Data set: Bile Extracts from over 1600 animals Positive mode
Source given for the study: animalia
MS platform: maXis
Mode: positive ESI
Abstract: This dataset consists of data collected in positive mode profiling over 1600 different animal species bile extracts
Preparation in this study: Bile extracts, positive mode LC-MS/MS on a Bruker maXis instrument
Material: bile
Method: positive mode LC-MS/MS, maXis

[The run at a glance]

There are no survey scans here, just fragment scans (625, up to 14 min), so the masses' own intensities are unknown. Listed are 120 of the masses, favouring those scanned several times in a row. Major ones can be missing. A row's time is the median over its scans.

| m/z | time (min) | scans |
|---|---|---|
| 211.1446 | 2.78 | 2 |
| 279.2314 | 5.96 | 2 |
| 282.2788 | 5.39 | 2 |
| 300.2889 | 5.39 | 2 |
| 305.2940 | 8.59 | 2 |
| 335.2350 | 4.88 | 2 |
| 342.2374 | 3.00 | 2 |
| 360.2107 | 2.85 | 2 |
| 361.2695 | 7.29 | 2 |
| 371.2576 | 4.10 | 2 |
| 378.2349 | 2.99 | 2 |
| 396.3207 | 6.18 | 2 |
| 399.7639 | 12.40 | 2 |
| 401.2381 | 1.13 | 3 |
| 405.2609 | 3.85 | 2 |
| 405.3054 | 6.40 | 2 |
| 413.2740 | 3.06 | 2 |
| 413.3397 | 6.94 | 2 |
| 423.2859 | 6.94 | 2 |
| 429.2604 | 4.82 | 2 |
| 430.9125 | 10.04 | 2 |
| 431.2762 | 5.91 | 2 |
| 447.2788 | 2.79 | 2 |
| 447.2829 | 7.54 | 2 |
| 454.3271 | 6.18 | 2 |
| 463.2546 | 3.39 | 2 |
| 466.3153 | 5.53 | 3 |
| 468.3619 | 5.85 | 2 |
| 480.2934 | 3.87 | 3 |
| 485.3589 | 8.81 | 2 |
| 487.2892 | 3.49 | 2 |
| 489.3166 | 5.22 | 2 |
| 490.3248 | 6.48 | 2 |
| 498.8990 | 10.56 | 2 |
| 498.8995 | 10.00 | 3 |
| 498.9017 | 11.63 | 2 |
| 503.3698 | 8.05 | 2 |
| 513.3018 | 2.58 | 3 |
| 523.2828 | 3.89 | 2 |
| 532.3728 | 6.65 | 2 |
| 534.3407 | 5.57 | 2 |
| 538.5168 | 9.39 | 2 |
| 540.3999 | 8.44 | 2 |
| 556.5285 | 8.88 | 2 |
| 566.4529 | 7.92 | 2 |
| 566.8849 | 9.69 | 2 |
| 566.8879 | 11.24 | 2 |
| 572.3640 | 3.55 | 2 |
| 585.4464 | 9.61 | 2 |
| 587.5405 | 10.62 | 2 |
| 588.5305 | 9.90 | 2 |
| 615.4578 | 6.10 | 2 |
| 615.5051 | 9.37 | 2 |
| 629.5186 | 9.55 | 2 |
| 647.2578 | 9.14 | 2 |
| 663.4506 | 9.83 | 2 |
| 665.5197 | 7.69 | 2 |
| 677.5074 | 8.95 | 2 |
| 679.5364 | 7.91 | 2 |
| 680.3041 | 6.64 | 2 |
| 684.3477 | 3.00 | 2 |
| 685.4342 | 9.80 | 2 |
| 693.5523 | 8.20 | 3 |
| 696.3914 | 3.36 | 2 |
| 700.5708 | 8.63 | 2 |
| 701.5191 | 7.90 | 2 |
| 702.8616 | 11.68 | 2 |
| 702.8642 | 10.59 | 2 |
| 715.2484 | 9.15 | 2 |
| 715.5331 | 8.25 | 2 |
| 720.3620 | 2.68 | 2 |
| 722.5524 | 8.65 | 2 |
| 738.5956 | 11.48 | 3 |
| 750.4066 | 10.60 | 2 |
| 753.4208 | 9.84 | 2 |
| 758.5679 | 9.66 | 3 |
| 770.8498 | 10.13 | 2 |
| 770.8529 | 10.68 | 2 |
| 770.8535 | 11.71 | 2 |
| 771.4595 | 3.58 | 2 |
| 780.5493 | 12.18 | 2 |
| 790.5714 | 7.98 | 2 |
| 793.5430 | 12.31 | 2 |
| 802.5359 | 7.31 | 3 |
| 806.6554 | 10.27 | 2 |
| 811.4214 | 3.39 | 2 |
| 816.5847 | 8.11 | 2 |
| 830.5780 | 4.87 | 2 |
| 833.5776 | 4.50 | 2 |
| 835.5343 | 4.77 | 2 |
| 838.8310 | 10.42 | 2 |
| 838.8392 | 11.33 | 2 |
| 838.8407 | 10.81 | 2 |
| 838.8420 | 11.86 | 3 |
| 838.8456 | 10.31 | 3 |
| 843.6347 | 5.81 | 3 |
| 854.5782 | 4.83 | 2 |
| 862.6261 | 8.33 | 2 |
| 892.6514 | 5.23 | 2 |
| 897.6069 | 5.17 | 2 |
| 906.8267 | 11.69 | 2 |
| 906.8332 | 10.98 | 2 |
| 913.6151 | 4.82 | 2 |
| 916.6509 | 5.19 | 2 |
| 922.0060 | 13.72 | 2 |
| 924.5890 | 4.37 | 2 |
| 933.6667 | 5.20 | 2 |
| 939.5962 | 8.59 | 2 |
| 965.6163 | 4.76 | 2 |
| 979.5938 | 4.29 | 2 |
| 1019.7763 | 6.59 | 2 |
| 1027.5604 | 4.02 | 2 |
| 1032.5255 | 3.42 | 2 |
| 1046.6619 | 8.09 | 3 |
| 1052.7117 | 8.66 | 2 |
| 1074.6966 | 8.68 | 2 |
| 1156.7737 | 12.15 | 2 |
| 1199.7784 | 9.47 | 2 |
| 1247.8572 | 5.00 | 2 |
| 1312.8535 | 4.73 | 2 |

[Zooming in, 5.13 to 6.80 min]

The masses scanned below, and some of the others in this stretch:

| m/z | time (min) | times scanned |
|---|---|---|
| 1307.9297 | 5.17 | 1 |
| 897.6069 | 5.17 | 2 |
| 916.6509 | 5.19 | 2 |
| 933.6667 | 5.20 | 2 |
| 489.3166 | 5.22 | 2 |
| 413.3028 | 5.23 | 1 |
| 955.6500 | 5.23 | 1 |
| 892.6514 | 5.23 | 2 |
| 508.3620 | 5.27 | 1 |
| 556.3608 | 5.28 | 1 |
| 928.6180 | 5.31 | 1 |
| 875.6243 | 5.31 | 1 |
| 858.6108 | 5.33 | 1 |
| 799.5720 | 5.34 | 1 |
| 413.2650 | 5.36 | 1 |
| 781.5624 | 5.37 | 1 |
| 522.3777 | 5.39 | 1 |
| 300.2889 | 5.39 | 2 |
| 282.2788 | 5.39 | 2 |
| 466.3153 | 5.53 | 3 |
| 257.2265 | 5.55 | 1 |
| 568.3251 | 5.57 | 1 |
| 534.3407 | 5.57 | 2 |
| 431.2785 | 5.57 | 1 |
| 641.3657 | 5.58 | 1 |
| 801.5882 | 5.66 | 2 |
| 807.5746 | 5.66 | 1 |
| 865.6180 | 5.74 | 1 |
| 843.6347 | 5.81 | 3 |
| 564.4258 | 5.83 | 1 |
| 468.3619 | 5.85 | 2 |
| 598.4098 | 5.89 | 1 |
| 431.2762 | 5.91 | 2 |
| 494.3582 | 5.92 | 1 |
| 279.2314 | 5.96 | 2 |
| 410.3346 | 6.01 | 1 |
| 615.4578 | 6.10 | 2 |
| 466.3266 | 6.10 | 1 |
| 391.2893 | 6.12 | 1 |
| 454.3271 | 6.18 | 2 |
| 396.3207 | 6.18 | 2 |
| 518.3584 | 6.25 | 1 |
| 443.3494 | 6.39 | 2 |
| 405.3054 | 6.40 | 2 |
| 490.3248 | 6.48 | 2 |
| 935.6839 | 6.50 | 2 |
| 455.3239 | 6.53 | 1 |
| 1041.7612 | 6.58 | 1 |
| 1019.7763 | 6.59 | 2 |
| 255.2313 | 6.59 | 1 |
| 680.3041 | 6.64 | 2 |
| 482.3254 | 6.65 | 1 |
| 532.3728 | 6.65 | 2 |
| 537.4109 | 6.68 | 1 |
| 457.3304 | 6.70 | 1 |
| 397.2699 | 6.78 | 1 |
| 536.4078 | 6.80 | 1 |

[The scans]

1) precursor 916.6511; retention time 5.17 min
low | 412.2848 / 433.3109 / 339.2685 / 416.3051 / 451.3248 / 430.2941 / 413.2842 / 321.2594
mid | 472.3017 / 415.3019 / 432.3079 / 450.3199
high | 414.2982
Best ion formula, uncertain: C52H90N3O10+. Another ion of the same compound would help confirm this. (p = 0.86)

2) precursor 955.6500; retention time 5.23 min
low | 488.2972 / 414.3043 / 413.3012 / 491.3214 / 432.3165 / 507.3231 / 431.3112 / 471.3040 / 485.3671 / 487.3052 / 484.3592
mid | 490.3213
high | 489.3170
Composition C54H92NaO12+; not identified further. (p = 1.00).
Annotated peaks:
413.3012 = C25H42NaO3+

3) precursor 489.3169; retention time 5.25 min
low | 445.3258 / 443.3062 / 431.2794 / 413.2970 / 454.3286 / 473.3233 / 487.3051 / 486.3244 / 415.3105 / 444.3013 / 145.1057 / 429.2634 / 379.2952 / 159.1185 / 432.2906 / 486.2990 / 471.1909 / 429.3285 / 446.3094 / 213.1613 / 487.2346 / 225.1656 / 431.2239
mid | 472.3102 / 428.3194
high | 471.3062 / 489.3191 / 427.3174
Ion C27H46NaO6+, likely [M+Na]+ of C27H46O6; structure open. (p = 0.95). Class: Steroids and steroid derivatives.
Annotated peaks:
427.3174 = C26H44NaO3+
445.3258 = C26H46NaO4+
471.3062 = C27H44NaO5+
489.3191 = precursor
Candidates for C27H46O6 [M+Na]+, with the chance of each:
CC(CCC(O)C(C)C(=O)O)C1CCC2C3C(O)CC4CC(O)CCC4(C)C3CC(O)C12C (7%)
CC(CCCC(C)(O)C(=O)O)C1CCC2C3C(O)CC4CC(O)CCC4(C)C3CC(O)C12C (5%)
none of these (88%)

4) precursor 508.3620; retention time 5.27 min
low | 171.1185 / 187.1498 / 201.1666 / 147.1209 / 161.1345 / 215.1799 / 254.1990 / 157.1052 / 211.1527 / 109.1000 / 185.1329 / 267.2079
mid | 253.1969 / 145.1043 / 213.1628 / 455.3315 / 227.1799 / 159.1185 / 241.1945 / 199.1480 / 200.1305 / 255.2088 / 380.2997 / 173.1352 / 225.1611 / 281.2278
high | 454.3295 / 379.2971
Level 3: related to the [M+H]+ ion of Anhydroscymnol, CC(CCC1OCC1CO)C1CCC2C3C(O)CC4CC(O)CCC4(C)C3CC(O)C12C, with +C2H3NO (+57.0215 Da). Ion C29H50NO6+, neutral C29H49NO6. The formula is firmer than the structure.
Annotated peaks:
109.1000 = C8H13+
159.1185 = C12H15+
161.1345 = C12H17+
171.1185 = C13H15+
185.1329 = C14H17+
187.1498 = C14H19+
199.1480 = C15H19+
201.1666 = C15H21+
213.1628 = C16H21+
215.1799 = C16H23+
227.1799 = C17H23+
253.1969 = C19H25+
255.2088 = C19H27+
379.2971 = C27H39O+
454.3295 = C29H44NO3+

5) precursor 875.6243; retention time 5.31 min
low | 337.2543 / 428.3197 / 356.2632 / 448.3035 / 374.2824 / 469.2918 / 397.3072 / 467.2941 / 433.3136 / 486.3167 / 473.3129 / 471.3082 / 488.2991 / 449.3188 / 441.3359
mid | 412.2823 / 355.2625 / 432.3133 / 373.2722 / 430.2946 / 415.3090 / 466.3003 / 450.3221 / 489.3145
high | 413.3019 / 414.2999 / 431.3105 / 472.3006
Best ion formula, uncertain: C50H87N2O10+. Another ion of the same compound would help confirm this. (p = 0.54).
Annotated peaks:
337.2543 = C24H33O+
414.2999 = C26H40NO3+
428.3197 = C27H42NO3+
430.2946 = C26H40NO4+
432.3133 = C26H42NO4+
472.3006 = C35H38N+
488.2991 = C28H42NO6+
489.3145 = C24H45N2O8+

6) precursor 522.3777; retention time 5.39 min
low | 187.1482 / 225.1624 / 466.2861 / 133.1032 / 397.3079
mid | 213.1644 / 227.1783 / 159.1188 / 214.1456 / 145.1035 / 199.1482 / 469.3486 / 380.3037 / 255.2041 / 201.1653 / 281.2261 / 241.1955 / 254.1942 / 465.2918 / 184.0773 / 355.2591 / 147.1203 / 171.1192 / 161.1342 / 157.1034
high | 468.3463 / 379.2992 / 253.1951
Ion C30H52NO6+, likely [M+H]+ of C30H51NO6; structure open. (p = 0.89).
Annotated peaks:
133.1032 = C10H13+
145.1035 = C11H13+
157.1034 = C12H13+
159.1188 = C12H15+
161.1342 = C12H17+
171.1192 = C13H15+
184.0773 = C12H10NO+
187.1482 = C14H19+
199.1482 = C15H19+
201.1653 = C15H21+
213.1644 = C16H21+
214.1456 = C11H20NO3+
225.1624 = C17H21+
227.1783 = C17H23+
241.1955 = C18H25+
253.1951 = C19H25+
254.1942 = C18H24N+
281.2261 = C21H29+
379.2992 = C27H39O+
397.3079 = C27H41O2+
468.3463 = C30H46NO3+

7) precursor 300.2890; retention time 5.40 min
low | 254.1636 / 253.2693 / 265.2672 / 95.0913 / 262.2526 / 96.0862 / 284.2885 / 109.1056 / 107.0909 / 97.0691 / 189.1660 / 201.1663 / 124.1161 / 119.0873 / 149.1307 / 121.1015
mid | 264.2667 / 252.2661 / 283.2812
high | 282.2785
Ion C18H38NO2+, likely [M+H]+ of C18H37NO2; structure open. This scan alone may not settle the call. (p = 0.84).
Annotated peaks:
264.2667 = C18H34N+
282.2785 = C18H36NO+

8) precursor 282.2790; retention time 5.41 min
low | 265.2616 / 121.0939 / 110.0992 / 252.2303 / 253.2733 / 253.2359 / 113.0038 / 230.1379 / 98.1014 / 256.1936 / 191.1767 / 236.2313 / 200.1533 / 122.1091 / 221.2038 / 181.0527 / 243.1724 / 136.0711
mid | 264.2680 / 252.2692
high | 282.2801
Elutes with scan 7, and together they fit one molecule, C18H37NO2, as [M+H]+ there and [M+H-H2O]+ here. The ion is then C18H36NO+.

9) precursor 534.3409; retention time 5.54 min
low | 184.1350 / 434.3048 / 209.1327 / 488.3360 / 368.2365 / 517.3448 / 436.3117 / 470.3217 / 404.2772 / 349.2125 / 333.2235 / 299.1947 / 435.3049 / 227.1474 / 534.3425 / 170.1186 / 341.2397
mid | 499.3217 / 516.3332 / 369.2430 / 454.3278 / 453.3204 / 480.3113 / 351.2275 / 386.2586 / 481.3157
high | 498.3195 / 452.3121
Best ion formula, uncertain: C27H52NO7S+. This scan alone may not settle the call. (p = 0.58).
Annotated peaks:
170.1186 = C9H16NO2+
184.1350 = C10H18NO2+
209.1327 = C16H17+
227.1474 = C13H23OS+
386.2586 = C20H36NO6+
453.3204 = C26H45O6+
470.3217 = C22H48NO7S+
480.3113 = C27H46NO4S+
481.3157 = C24H49O7S+
516.3332 = C27H50NO6S+
534.3425 = precursor

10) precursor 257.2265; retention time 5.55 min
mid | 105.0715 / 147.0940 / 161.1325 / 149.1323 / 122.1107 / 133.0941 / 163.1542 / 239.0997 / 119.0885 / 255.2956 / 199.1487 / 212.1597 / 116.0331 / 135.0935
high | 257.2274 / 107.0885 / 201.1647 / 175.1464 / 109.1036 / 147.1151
Best ion formula, uncertain: C19H29+.

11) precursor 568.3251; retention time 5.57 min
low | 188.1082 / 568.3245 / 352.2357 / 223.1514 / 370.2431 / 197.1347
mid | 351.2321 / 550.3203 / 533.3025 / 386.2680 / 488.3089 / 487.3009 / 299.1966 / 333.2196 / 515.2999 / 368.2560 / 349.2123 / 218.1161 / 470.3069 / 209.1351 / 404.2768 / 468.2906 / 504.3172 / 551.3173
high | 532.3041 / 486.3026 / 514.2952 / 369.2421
Precursor loses H2O to 550.3203, 2 H2O to 532.3041, 3 H2O to 514.2952. Candidate ion formulas, none certain: C31H47NNaO7+, score 0.10.

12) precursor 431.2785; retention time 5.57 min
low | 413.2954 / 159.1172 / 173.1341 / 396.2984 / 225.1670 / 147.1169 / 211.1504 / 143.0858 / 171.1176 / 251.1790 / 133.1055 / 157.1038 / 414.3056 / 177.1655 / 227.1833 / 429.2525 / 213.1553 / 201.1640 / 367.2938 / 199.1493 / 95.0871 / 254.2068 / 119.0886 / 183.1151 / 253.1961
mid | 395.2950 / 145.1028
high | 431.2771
Best ion formula, uncertain: C26H39O5+. (p = 0.61).
Annotated peaks:
95.0871 = C7H11+
143.0858 = C11H11+
145.1028 = C11H13+
147.1169 = C11H15+
159.1172 = C12H15+
171.1176 = C13H15+
173.1341 = C13H17+
177.1655 = C13H21+
199.1493 = C15H19+
201.1640 = C15H21+
211.1504 = C16H19+
225.1670 = C17H21+
251.1790 = C19H23+
253.1961 = C19H25+
431.2771 = precursor

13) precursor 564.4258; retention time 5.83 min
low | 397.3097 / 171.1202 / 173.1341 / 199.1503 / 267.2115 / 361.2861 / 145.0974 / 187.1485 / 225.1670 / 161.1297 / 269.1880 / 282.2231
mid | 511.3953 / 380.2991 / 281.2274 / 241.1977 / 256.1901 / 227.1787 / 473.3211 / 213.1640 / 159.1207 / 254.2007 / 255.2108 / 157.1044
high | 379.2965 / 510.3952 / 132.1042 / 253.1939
Ion C33H58NO6+, likely [M+H]+ of C33H57NO6; structure open. (p = 0.76).
Annotated peaks:
132.1042 = C6H14NO2+
173.1341 = C13H17+
187.1485 = C14H19+
199.1503 = C15H19+
213.1640 = C16H21+
225.1670 = C17H21+
227.1787 = C17H23+
241.1977 = C18H25+
253.1939 = C19H25+
255.2108 = C19H27+
256.1901 = C14H26NO3+
267.2115 = C20H27+
269.1880 = C19H25O+
281.2274 = C21H29+
282.2231 = C20H28N+
510.3952 = C33H52NO3+
511.3953 = C30H55O6+

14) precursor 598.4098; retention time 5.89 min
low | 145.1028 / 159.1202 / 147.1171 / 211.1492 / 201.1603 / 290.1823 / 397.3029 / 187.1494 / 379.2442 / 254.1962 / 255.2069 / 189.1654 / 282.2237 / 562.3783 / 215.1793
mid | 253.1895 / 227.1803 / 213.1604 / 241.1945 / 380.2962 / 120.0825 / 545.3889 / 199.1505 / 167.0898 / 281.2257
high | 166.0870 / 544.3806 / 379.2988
Ion C36H56NO6+, likely [M+H]+ of C36H55NO6; structure open. (p = 0.84).
Annotated peaks:
120.0825 = C8H10N+
145.1028 = C11H13+
147.1171 = C11H15+
166.0870 = C9H12NO2+
187.1494 = C14H19+
189.1654 = C14H21+
199.1505 = C15H19+
211.1492 = C16H19+
215.1793 = C16H23+
227.1803 = C17H23+
241.1945 = C18H25+
281.2257 = C21H29+
282.2237 = C20H28N+
379.2988 = C27H39O+
380.2962 = C26H38NO+
544.3806 = C36H50NO3+
545.3889 = C33H53O6+
Candidates for C36H55NO6 [M+H]+, with the chance of each:
CC(CCCC(C)C1CCC2C3C(O)CC4CC(O)CCC4(C)C3CC(O)C12C)C(=O)NC(Cc1ccccc1)C(=O)O (in silico) (19%)
CCC1C(O)C2C(CC(O)C3(C)C(C(C)CC(C)C(=O)NC(Cc4ccccc4)C(=O)O)CCC23)C2(C)CCC(O)CC12 (in silico) (3%)
none of these (78%)

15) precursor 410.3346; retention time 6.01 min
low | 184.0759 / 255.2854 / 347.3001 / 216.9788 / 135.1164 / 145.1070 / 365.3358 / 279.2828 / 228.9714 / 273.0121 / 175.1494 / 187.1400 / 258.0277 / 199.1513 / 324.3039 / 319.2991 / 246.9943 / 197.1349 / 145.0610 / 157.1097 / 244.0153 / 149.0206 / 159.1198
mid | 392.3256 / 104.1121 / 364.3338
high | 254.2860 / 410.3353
Precursor loses H2O to 392.3256, CH2O2 to 364.3338. Candidate ion formulas, none certain: C23H44N3O3+, score 0.26.

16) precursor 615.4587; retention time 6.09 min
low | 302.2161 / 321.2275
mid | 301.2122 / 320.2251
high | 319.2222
Composition C36H64NaO6+; not identified further. (p = 0.96).
Annotated peaks:
301.2122 = C18H30NaO2+
319.2222 = C18H32NaO3+

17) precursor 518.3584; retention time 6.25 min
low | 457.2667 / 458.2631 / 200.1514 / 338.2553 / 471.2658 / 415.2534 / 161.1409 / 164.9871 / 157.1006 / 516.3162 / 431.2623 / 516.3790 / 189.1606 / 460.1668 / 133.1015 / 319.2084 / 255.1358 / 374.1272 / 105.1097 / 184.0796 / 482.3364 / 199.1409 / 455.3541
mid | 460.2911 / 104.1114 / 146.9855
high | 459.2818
Ion C25H54NNaO6P+, likely [M+Na]+ of C25H54NO6P; structure open. This scan alone may not settle the call. (p = 0.76).
Annotated peaks:
146.9855 = C4H4O4P+
459.2818 = C22H45NaO6P+

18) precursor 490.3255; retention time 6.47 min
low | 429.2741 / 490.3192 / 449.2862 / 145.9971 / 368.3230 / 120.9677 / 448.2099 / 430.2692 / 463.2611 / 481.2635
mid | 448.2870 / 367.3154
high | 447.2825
Likely the lipid LPE O-18:0 (C23H50NO6P, [M+Na]+). (p = 0.81).
Annotated peaks:
429.2741 = C21H43NaO5P+
447.2825 = C21H45NaO6P+

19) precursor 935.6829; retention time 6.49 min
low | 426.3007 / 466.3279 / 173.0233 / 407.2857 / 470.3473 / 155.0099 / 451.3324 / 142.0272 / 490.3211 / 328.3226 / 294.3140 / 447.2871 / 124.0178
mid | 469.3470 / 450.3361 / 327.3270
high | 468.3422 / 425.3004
Appears at about the same time as scan 18, and the two masses fit one molecule, C23H50NO6P, as [M+Na]+ there and [2M+H]+ here. That would make the ion C46H101N2O12P2+.
Annotated peaks:
327.3270 = C21H43O2+

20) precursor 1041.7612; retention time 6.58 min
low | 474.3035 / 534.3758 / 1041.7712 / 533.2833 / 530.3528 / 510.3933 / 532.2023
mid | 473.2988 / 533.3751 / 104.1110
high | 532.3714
Composition C52H112N2NaO12P2+; not identified further. Another ion of the same compound would help confirm this. Some main peaks are unassigned, so the spectrum may be mixed.

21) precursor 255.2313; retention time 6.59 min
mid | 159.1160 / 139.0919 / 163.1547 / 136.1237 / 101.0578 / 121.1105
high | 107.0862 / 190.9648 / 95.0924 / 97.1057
Ion C16H31O2+, likely [M+H]+ of C16H30O2; structure open. Some main peaks are unassigned, so the spectrum may be mixed.

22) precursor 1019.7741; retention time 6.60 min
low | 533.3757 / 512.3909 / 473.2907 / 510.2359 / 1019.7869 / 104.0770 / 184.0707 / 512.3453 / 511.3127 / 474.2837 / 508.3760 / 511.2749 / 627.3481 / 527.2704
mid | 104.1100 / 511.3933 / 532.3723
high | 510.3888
A weak lead: LPC O-18:0, C26H56NO6P, [2M+H]+. Another ion of the same compound would help confirm this. (p = 0.66)

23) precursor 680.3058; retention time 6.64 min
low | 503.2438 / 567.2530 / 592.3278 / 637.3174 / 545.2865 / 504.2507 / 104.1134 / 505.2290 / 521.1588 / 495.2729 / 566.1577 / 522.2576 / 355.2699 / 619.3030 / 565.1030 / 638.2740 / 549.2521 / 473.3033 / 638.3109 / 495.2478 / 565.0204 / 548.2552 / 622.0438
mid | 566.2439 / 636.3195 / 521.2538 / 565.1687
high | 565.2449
Precursor loses CO2 to 636.3195. Candidate ion formulas, none certain: C37H46NO11+, score 0.24.

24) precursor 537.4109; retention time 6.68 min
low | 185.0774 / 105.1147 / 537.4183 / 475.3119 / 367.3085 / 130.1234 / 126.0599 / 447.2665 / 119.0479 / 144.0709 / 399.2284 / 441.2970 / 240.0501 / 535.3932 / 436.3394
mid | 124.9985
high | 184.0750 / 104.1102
A weak lead: LPC O-20:1, C28H58NO6P, [M+H]+. The selected precursor is its M+1 isotope peak. (p = 0.61)

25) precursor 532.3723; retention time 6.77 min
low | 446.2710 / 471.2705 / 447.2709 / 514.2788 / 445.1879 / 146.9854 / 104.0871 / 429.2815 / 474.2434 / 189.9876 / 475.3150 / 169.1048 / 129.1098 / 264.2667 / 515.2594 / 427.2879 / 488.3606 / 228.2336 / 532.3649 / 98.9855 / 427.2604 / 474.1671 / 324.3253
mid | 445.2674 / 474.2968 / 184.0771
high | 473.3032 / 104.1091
Comes out with scan 22, and together they fit one molecule, C26H56NO6P, as [2M+H]+ there and [M+Na]+ here. The ion is then C26H56NNaO6P+.
Annotated peaks:
104.1091 = C5H14NO+
146.9854 = C4H4O4P+
228.2336 = C14H30NO+
445.2674 = C21H43NaO6P+
473.3032 = C23H47NaO6P+
474.2968 = C22H46NNaO6P+
475.3150 = C23H49NaO6P+

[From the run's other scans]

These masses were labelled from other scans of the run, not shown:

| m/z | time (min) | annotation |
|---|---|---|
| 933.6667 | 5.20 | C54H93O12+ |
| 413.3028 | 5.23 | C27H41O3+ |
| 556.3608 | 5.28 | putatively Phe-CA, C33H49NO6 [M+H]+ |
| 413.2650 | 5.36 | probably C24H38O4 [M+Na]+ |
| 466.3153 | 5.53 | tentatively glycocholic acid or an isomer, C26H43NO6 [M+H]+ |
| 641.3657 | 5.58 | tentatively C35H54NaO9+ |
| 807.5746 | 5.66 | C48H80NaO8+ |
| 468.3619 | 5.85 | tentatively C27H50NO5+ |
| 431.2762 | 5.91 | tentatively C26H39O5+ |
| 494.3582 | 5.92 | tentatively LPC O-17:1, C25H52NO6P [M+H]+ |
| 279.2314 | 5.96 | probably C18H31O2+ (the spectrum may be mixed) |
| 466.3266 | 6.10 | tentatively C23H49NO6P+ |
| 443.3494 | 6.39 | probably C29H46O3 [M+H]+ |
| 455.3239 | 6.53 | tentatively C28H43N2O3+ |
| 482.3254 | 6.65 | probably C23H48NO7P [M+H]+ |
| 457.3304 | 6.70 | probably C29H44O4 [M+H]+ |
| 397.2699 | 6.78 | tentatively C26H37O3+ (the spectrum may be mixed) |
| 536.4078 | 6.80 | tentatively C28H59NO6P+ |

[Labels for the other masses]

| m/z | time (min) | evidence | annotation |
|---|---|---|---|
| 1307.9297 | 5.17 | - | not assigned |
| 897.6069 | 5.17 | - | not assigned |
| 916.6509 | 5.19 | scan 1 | tentatively C52H90N3O10+ |
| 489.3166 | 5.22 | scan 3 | probably C27H46O6 [M+Na]+ |
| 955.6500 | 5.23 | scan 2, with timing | probably [2M+Na]+ of the molecule that gives 489.3166 (C27H46O6) |
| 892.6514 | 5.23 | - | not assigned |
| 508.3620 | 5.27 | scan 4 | probably C29H49NO6 [M+H]+ |
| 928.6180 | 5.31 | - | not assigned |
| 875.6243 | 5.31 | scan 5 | tentatively C50H87N2O10+ |
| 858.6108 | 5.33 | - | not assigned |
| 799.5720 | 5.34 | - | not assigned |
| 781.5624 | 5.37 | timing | probably [2M+H]+ of the molecule that gives 413.2650 (C24H38O4) |
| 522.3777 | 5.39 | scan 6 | probably C30H51NO6 [M+H]+ |
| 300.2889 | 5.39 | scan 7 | probably C18H37NO2 [M+H]+ |
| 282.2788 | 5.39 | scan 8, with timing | probably [M+H-H2O]+ of the molecule that gives 300.2889 (C18H37NO2) |
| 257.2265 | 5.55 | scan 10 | tentatively C19H29+ |
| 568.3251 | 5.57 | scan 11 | not assigned |
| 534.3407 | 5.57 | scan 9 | tentatively C27H52NO7S+ |
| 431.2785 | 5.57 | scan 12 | tentatively C26H39O5+ |
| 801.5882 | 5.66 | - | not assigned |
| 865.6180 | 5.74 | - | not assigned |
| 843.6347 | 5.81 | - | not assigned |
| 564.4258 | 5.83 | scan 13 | probably C33H57NO6 [M+H]+ |
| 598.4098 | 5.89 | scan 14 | probably C36H55NO6 [M+H]+ |
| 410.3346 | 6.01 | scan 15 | not assigned |
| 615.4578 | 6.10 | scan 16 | C36H64NaO6+ |
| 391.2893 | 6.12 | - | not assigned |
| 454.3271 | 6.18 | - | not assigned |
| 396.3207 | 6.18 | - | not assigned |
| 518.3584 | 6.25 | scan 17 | probably C25H54NO6P [M+Na]+ |
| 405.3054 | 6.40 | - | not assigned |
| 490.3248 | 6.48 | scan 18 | likely LPE O-18:0, C23H50NO6P [M+Na]+ |
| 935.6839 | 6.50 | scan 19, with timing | probably [2M+H]+ of the molecule that gives 490.3248 (likely LPE O-18:0) |
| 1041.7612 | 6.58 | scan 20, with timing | probably [2M+Na]+ of the molecule that gives 1019.7763 (tentatively LPC O-18:0) |
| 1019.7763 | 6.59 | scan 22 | tentatively LPC O-18:0, C26H56NO6P [2M+H]+ |
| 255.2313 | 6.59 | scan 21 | probably C16H30O2 [M+H]+ (the spectrum may be mixed) |
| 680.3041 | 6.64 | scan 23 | not assigned |
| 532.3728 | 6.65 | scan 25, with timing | probably [M+Na]+ of the molecule that gives 1019.7763 (tentatively LPC O-18:0) |
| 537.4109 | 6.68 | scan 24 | perhaps an isotope peak of C28H59NO6P+ |

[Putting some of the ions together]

- At 5.22 min, 2 masses probably come from one molecule, C27H46O6: 489.3166 [M+Na]+ and 955.6500 [2M+Na]+.
- At 5.36 min, 2 masses probably come from one molecule, C24H38O4: 413.2650 [M+Na]+ and 781.5624 [2M+H]+.
- At 5.39 min, 2 masses probably come from one molecule, C18H37NO2: 300.2889 [M+H]+ and 282.2788 [M+H-H2O]+.
- At 6.48 min, 2 masses probably come from one molecule, likely LPE O-18:0 (C23H50NO6P): 490.3248 [M+Na]+ and 935.6839 [2M+H]+.
- At 6.59 min, 3 masses probably come from one molecule, tentatively LPC O-18:0 (C26H56NO6P): 1019.7763 [2M+H]+, 532.3728 [M+Na]+ and 1041.7612 [2M+Na]+.